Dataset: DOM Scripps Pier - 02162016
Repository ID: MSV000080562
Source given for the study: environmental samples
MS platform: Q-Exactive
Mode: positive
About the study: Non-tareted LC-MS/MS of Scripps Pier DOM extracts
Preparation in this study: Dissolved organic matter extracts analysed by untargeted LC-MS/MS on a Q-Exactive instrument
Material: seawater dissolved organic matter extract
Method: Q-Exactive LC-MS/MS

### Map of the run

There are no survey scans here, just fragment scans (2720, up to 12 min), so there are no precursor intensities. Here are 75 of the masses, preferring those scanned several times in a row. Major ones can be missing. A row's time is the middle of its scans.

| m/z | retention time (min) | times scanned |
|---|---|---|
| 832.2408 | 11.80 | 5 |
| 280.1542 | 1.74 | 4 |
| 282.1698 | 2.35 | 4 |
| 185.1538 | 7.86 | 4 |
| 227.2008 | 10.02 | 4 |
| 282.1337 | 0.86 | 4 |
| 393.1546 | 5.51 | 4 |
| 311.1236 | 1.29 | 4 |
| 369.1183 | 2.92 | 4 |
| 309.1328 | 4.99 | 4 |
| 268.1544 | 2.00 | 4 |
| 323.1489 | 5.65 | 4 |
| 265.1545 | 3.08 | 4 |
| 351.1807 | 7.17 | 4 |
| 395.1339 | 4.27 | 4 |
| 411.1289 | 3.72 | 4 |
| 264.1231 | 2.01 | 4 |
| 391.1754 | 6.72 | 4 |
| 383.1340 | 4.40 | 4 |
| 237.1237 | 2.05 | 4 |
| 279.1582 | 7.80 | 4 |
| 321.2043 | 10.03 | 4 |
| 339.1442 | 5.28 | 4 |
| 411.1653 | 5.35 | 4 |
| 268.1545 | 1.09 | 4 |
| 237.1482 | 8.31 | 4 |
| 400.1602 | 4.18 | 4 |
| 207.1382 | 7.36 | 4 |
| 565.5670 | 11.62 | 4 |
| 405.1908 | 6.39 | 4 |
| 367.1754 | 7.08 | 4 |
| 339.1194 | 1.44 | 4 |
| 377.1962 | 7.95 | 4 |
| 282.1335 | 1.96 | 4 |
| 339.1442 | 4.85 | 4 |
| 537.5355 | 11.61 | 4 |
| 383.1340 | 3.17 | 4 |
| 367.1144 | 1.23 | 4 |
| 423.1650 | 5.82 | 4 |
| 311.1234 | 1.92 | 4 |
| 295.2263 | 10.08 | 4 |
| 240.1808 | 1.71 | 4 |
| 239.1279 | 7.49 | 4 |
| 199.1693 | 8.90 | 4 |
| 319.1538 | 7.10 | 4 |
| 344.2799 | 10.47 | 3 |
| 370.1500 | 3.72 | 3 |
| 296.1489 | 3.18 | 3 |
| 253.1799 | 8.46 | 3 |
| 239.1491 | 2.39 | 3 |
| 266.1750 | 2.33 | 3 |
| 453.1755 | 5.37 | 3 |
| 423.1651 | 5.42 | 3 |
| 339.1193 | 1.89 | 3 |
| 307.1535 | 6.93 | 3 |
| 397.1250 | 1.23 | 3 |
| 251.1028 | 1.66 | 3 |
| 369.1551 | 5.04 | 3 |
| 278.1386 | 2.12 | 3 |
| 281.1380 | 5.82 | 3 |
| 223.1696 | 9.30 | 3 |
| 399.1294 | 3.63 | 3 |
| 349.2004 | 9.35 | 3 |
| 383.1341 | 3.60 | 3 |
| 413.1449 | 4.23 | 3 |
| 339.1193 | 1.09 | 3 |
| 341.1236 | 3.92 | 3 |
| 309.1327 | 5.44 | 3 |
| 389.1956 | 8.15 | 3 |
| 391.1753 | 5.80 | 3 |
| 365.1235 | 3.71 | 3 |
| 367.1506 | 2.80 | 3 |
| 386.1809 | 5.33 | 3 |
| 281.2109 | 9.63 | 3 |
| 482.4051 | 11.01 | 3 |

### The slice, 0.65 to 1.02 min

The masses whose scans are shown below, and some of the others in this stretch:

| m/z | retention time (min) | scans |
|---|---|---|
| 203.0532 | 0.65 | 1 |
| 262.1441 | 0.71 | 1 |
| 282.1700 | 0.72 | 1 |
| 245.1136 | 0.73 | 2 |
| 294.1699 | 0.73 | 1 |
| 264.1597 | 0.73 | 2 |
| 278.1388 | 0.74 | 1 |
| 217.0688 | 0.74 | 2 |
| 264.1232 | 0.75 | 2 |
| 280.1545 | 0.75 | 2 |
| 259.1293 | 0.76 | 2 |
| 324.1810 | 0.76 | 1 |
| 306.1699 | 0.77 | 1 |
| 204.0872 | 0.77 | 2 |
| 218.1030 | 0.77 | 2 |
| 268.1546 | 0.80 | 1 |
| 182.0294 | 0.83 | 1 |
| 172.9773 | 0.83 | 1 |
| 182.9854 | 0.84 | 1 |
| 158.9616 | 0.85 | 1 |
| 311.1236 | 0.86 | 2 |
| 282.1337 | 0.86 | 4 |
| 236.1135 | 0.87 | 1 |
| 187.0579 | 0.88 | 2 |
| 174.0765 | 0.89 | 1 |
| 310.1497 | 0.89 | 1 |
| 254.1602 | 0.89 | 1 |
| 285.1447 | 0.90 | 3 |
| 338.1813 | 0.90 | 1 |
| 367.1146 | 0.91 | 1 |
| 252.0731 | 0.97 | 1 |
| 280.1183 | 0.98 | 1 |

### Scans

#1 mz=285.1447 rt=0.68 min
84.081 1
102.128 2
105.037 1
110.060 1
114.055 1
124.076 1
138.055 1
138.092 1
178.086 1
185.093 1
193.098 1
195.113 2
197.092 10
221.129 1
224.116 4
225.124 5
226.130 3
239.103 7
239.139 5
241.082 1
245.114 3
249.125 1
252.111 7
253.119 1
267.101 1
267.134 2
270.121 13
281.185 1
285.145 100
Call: Likely Palythene, CC=CNC1=C(OC)C(=NCC(=O)O)CC(O)(CO)C1 (C13H20N2O5, [M+H]+). Estimated probability 0.75. Class: Carboxylic acids and derivatives.
Peaks:
  84.081 C5H10N+
  102.128 C6H16N+
  110.060 C6H8NO+
  114.055 C5H8NO2+
  124.076 C7H10NO+
  138.055 C7H8NO2+
  138.092 C8H12NO+
  178.086 C10H12NO2+
  185.093 C8H13N2O3+
  193.098 C10H13N2O2+ loss of C3H8O3
  195.113 C10H15N2O2+ loss of C3H6O3
  197.092 C9H13N2O3+ loss of C4H8O2
  221.129 C12H17N2O2+ loss of CH2O2 + H2O
  224.116 C11H16N2O3+•
  225.124 C11H17N2O3+ (piece *N=C1CC(O)(CO)CC(NC=CC)=C1OC)
  239.103 C11H15N2O4+ loss of C2H6O
  239.139 C12H19N2O3+ loss of CH2O2
  241.082 C10H13N2O5+ loss of C3H8
  245.114 C10H17N2O5+ loss of C3H4
  252.111 C12H16N2O4+•
  253.119 C12H17N2O4+ loss of CH4O
  267.134 C13H19N2O4+ loss of H2O
  270.121 C12H18N2O5+•
  285.145 C13H21N2O5+ precursor
Ranked candidates for C13H20N2O5 [M+H]+:
  Palythene, CC=CNC1=C(OC)C(=NCC(=O)O)CC(O)(CO)C1, p=0.75
  something else, p=0.25

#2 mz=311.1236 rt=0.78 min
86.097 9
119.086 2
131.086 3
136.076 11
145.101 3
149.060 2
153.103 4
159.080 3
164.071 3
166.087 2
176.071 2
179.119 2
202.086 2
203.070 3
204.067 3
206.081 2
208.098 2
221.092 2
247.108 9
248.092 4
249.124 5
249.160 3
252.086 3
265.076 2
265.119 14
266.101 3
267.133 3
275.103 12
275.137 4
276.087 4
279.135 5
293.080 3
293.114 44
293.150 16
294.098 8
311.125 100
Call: C14H19N2O6+; most likely C14H18N2O6 as [M+H]+. No structure assigned. Estimated probability 0.84.
Peaks:
  86.097 C5H12N+
  119.086 C9H11+
  131.086 C10H11+
  136.076 C8H10NO+
  145.101 C11H13+
  149.060 C9H9O2+
  153.103 C8H13N2O+
  159.080 C11H11O+
  164.071 C9H10NO2+
  166.087 C9H12NO2+
  176.071 C10H10NO2+
  179.119 C10H15N2O+
  202.086 C12H12NO2+
  203.070 C12H11O3+
  206.081 C11H12NO3+
  208.098 C11H14NO3+
  221.092 C11H13N2O3+ loss of C3H6O3
  247.108 C13H15N2O3+ loss of CH2O2 + H2O
  248.092 C13H14NO4+ loss of CH5NO2
  249.124 C13H17N2O3+ loss of CH2O3
  252.086 C12H14NO5+ loss of C2H5NO
  265.119 C13H17N2O4+ loss of CH2O2
  267.133 C13H19N2O4+ loss of CO2
  275.103 C14H15N2O4+ loss of 2 H2O
  276.087 C14H14NO5+ loss of H2O + NH3
  293.114 C14H17N2O5+ loss of H2O
  294.098 C14H16NO6+ loss of NH3
  311.125 C14H19N2O6+ precursor

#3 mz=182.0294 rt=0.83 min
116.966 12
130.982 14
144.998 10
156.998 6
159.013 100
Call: Likely inorganic or metal-containing ion. A better scan would help confirm this. Estimated probability 0.76.

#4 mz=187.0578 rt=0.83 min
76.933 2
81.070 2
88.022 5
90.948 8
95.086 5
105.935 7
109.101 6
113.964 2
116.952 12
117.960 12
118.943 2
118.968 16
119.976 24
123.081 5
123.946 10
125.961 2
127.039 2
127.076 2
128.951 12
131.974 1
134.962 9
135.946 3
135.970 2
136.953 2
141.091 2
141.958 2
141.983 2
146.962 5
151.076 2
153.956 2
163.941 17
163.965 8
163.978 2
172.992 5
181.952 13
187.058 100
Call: Ion formula probably C6H12NaO5+. A better scan would help confirm this. Some main peaks are unassigned, so the spectrum may be mixed.

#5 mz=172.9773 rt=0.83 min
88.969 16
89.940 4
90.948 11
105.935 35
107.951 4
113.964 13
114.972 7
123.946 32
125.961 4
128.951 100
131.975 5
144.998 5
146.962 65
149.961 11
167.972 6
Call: Likely inorganic or metal-containing ion. Estimated probability 0.80.

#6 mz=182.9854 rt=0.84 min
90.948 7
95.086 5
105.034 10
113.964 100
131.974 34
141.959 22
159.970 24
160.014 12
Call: Likely iron adduct ion: FeC5H7N2O2+. A better scan would help confirm this. Estimated probability 0.91.

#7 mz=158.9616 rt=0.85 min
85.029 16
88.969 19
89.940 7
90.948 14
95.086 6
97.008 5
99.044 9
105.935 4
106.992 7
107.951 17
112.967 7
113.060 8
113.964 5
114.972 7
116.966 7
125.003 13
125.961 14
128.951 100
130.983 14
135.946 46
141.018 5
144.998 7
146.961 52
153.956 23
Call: Likely salt cluster ion. Estimated probability 0.80.

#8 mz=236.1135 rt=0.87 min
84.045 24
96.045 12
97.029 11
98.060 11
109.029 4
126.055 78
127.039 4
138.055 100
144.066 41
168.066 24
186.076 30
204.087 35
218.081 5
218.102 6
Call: Likely Methyl 2-acetamido-2-deoxy-glucopyranoside, COC1OC(CO)C(O)C(O)C1NC(C)=O or a close isomer (C9H17NO6, [M+H]+). Estimated probability 0.78. Class: Organooxygen compounds.
Peaks:
  84.045 C4H6NO+
  96.045 C5H6NO+
  97.029 C5H5O2+
  98.060 C5H8NO+
  109.029 C6H5O2+
  126.055 C6H8NO2+
  127.039 C6H7O3+
  138.055 C7H8NO2+
  144.066 C6H10NO3+ loss of C3H8O3
  168.066 C8H10NO3+
  186.076 C8H12NO4+
  204.087 C8H14NO5+ loss of CH4O
  218.102 C9H16NO5+ loss of H2O

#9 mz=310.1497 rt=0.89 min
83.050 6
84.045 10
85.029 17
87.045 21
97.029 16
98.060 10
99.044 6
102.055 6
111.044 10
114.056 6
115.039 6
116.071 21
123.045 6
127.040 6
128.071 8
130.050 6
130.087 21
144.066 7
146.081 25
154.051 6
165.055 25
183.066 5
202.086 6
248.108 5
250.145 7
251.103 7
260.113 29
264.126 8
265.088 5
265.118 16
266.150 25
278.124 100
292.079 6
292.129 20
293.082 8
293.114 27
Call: Ion formula probably C12H24NO8+. Estimated probability 0.72.
Peaks:
  83.050 C5H7O+
  84.045 C4H6NO+
  85.029 C4H5O2+
  87.045 C4H7O2+
  97.029 C5H5O2+
  98.060 C5H8NO+
  99.044 C5H7O2+
  102.055 C4H8NO2+
  111.044 C6H7O2+
  114.056 C5H8NO2+
  115.039 C5H7O3+
  116.071 C5H10NO2+
  123.045 C7H7O2+
  127.040 C6H7O3+
  128.071 C6H10NO2+
  130.050 C5H8NO3+
  130.087 C6H12NO2+
  144.066 C6H10NO3+
  146.081 C6H12NO3+
  154.051 C7H8NO3+
  165.055 C9H9O3+
  183.066 C9H11O4+
  260.113 C11H18NO6+
  278.124 C11H20NO7+ loss of CH4O

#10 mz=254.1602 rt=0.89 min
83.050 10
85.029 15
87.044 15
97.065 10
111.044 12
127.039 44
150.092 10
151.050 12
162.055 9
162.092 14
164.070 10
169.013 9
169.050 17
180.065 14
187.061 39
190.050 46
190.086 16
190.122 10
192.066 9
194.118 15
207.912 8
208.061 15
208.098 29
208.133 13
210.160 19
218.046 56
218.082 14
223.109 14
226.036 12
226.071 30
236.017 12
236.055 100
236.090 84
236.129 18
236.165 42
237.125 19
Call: Ion formula probably C10H24NO6+. This spectrum alone may not be enough to confirm it.

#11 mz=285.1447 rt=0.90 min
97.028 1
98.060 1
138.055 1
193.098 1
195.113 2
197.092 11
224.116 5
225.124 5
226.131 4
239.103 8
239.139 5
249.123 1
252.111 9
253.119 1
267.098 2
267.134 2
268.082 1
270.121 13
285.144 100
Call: Likely Palythene, CC=CNC1=C(OC)C(=NCC(=O)O)CC(O)(CO)C1 (C13H20N2O5, [M+H]+). Estimated probability 0.76. Class: Carboxylic acids and derivatives.
Peaks:
  97.028 C5H5O2+
  98.060 C5H8NO+
  138.055 C7H8NO2+
  193.098 C10H13N2O2+ loss of C3H8O3
  195.113 C10H15N2O2+ loss of C3H6O3
  197.092 C9H13N2O3+ loss of C4H8O2
  224.116 C11H16N2O3+•
  225.124 C11H17N2O3+ (piece *N=C1CC(O)(CO)CC(NC=CC)=C1OC)
  226.131 C11H18N2O3+•
  239.103 C11H15N2O4+ loss of C2H6O
  239.139 C12H19N2O3+ loss of CH2O2
  252.111 C12H16N2O4+•
  253.119 C12H17N2O4+ loss of CH4O
  267.134 C13H19N2O4+ loss of H2O
  270.121 C12H18N2O5+•
  285.144 C13H21N2O5+ precursor
Ranked candidates for C13H20N2O5 [M+H]+:
  Palythene, CC=CNC1=C(OC)C(=NCC(=O)O)CC(O)(CO)C1, p=0.76
  something else, p=0.24

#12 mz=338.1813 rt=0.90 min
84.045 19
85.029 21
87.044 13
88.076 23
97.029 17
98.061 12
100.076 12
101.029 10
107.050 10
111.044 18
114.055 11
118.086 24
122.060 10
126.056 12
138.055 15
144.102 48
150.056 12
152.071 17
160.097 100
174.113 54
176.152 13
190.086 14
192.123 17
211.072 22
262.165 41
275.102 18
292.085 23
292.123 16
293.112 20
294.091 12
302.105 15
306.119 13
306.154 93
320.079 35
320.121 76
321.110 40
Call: C14H28NO8+; most likely C14H27NO8 as [M+H]+. No structure assigned. Estimated probability 0.91. Class: Organooxygen compounds. A better scan would help confirm this.
Peaks:
  84.045 C4H6NO+
  85.029 C4H5O2+
  87.044 C4H7O2+
  88.076 C4H10NO+
  97.029 C5H5O2+
  98.061 C5H8NO+
  100.076 C5H10NO+
  107.050 C7H7O+
  111.044 C6H7O2+
  114.055 C5H8NO2+
  118.086 C5H12NO2+
  122.060 C7H8NO+
  138.055 C7H8NO2+
  144.102 C7H14NO2+
  152.071 C8H10NO2+
  160.097 C7H14NO3+
  174.113 C8H16NO3+
  190.086 C11H12NO2+
  192.123 C8H18NO4+
  262.165 C12H24NO5+ loss of C2H4O3
  306.154 C13H24NO7+ loss of CH4O

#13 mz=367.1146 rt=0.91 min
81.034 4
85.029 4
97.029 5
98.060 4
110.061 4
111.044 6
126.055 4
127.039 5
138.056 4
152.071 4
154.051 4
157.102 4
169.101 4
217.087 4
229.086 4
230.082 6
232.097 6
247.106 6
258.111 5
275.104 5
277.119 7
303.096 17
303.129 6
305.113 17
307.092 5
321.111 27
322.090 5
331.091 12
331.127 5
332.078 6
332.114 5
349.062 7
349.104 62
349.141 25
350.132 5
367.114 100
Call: Ion formula probably C16H19N2O8+. A better scan would help confirm this. Estimated probability 0.89.
Peaks:
  81.034 C5H5O+
  85.029 C4H5O2+
  97.029 C5H5O2+
  98.060 C5H8NO+
  110.061 C6H8NO+
  111.044 C6H7O2+
  126.055 C6H8NO2+
  127.039 C6H7O3+
  138.056 C7H8NO2+
  152.071 C8H10NO2+
  154.051 C7H8NO3+
  157.102 C12H13+
  169.101 C13H13+
  217.087 C13H13O3+
  229.086 C14H13O3+
  230.082 C13H12NO3+
  232.097 C13H14NO3+
  275.104 C14H15N2O4+ loss of C2H4O4
  277.119 C14H17N2O4+ loss of C2H2O4
  303.096 C12H17NO8+•
  305.113 C15H17N2O5+ loss of CH2O3
  307.092 C14H15N2O6+ loss of C2H4O2
  332.078 C16H14NO7+ loss of H2O + NH3
  349.104 C16H17N2O7+ loss of H2O
  367.114 C16H19N2O8+ precursor

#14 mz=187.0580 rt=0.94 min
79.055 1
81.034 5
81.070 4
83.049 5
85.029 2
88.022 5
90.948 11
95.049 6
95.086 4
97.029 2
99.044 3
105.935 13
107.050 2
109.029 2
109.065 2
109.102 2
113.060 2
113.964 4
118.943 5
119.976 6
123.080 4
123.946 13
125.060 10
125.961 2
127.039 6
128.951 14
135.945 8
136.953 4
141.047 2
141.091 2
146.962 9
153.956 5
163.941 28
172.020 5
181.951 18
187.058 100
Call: C6H12NaO5+; most likely C6H12O5 as [M+Na]+. No structure assigned.

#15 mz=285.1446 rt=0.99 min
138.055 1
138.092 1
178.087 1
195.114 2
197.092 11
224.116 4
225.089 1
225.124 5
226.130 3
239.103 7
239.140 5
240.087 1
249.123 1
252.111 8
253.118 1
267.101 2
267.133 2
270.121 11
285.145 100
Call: Likely Palythene, CC=CNC1=C(OC)C(=NCC(=O)O)CC(O)(CO)C1 (C13H20N2O5, [M+H]+). Estimated probability 0.76. Class: Carboxylic acids and derivatives.
Peaks:
  138.055 C7H8NO2+
  138.092 C8H12NO+
  178.087 C10H12NO2+
  197.092 C9H13N2O3+ loss of C4H8O2
  224.116 C11H16N2O3+•
  225.124 C11H17N2O3+ (piece *N=C1CC(O)(CO)CC(NC=CC)=C1OC)
  239.103 C11H15N2O4+ loss of C2H6O
  239.140 C12H19N2O3+ loss of CH2O2
  240.087 C11H14NO5+ loss of C2H7N
  249.123 C13H17N2O3+ loss of 2 H2O
  252.111 C12H16N2O4+•
  253.118 C12H17N2O4+ loss of CH4O
  270.121 C12H18N2O5+•
  285.145 C13H21N2O5+ precursor
Ranked candidates for C13H20N2O5 [M+H]+:
  Palythene, CC=CNC1=C(OC)C(=NCC(=O)O)CC(O)(CO)C1, p=0.76
  something else, p=0.24

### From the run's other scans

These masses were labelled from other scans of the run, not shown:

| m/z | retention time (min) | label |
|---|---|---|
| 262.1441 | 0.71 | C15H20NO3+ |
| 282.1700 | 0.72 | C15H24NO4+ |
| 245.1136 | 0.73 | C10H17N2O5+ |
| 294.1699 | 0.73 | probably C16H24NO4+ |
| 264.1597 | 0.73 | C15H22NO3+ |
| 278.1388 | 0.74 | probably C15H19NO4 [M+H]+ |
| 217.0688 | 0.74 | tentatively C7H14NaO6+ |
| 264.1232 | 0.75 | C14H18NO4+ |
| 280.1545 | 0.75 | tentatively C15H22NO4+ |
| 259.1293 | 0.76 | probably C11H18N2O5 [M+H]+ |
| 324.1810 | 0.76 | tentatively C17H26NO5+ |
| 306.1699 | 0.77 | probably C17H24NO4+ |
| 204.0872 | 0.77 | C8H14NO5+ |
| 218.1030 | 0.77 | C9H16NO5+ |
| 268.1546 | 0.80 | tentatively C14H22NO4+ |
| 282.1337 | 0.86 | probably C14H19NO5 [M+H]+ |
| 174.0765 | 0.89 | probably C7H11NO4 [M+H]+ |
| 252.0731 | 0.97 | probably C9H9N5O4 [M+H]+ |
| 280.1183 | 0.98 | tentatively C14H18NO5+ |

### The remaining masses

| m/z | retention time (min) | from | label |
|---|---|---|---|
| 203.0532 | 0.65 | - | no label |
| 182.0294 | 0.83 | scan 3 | probably an inorganic or metal-containing ion |
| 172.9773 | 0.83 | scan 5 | probably an inorganic or metal-containing ion |
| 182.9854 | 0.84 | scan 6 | probably an iron adduct ion |
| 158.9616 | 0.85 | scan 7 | probably a salt cluster ion |
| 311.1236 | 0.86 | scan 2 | probably C14H18N2O6 [M+H]+ |
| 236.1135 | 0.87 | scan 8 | likely Methyl 2-acetamido-2-deoxy-glucopyranoside or an isomer, C9H17NO6 [M+H]+ |
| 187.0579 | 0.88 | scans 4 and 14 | probably C6H12O5 [M+Na]+ |
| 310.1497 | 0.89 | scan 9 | tentatively C12H24NO8+ |
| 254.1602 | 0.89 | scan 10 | tentatively C10H24NO6+ |
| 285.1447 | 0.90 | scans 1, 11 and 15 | likely Palythene, C13H20N2O5 [M+H]+ |
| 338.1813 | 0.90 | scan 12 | probably C14H27NO8 [M+H]+ |
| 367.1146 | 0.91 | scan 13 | tentatively C16H19N2O8+ |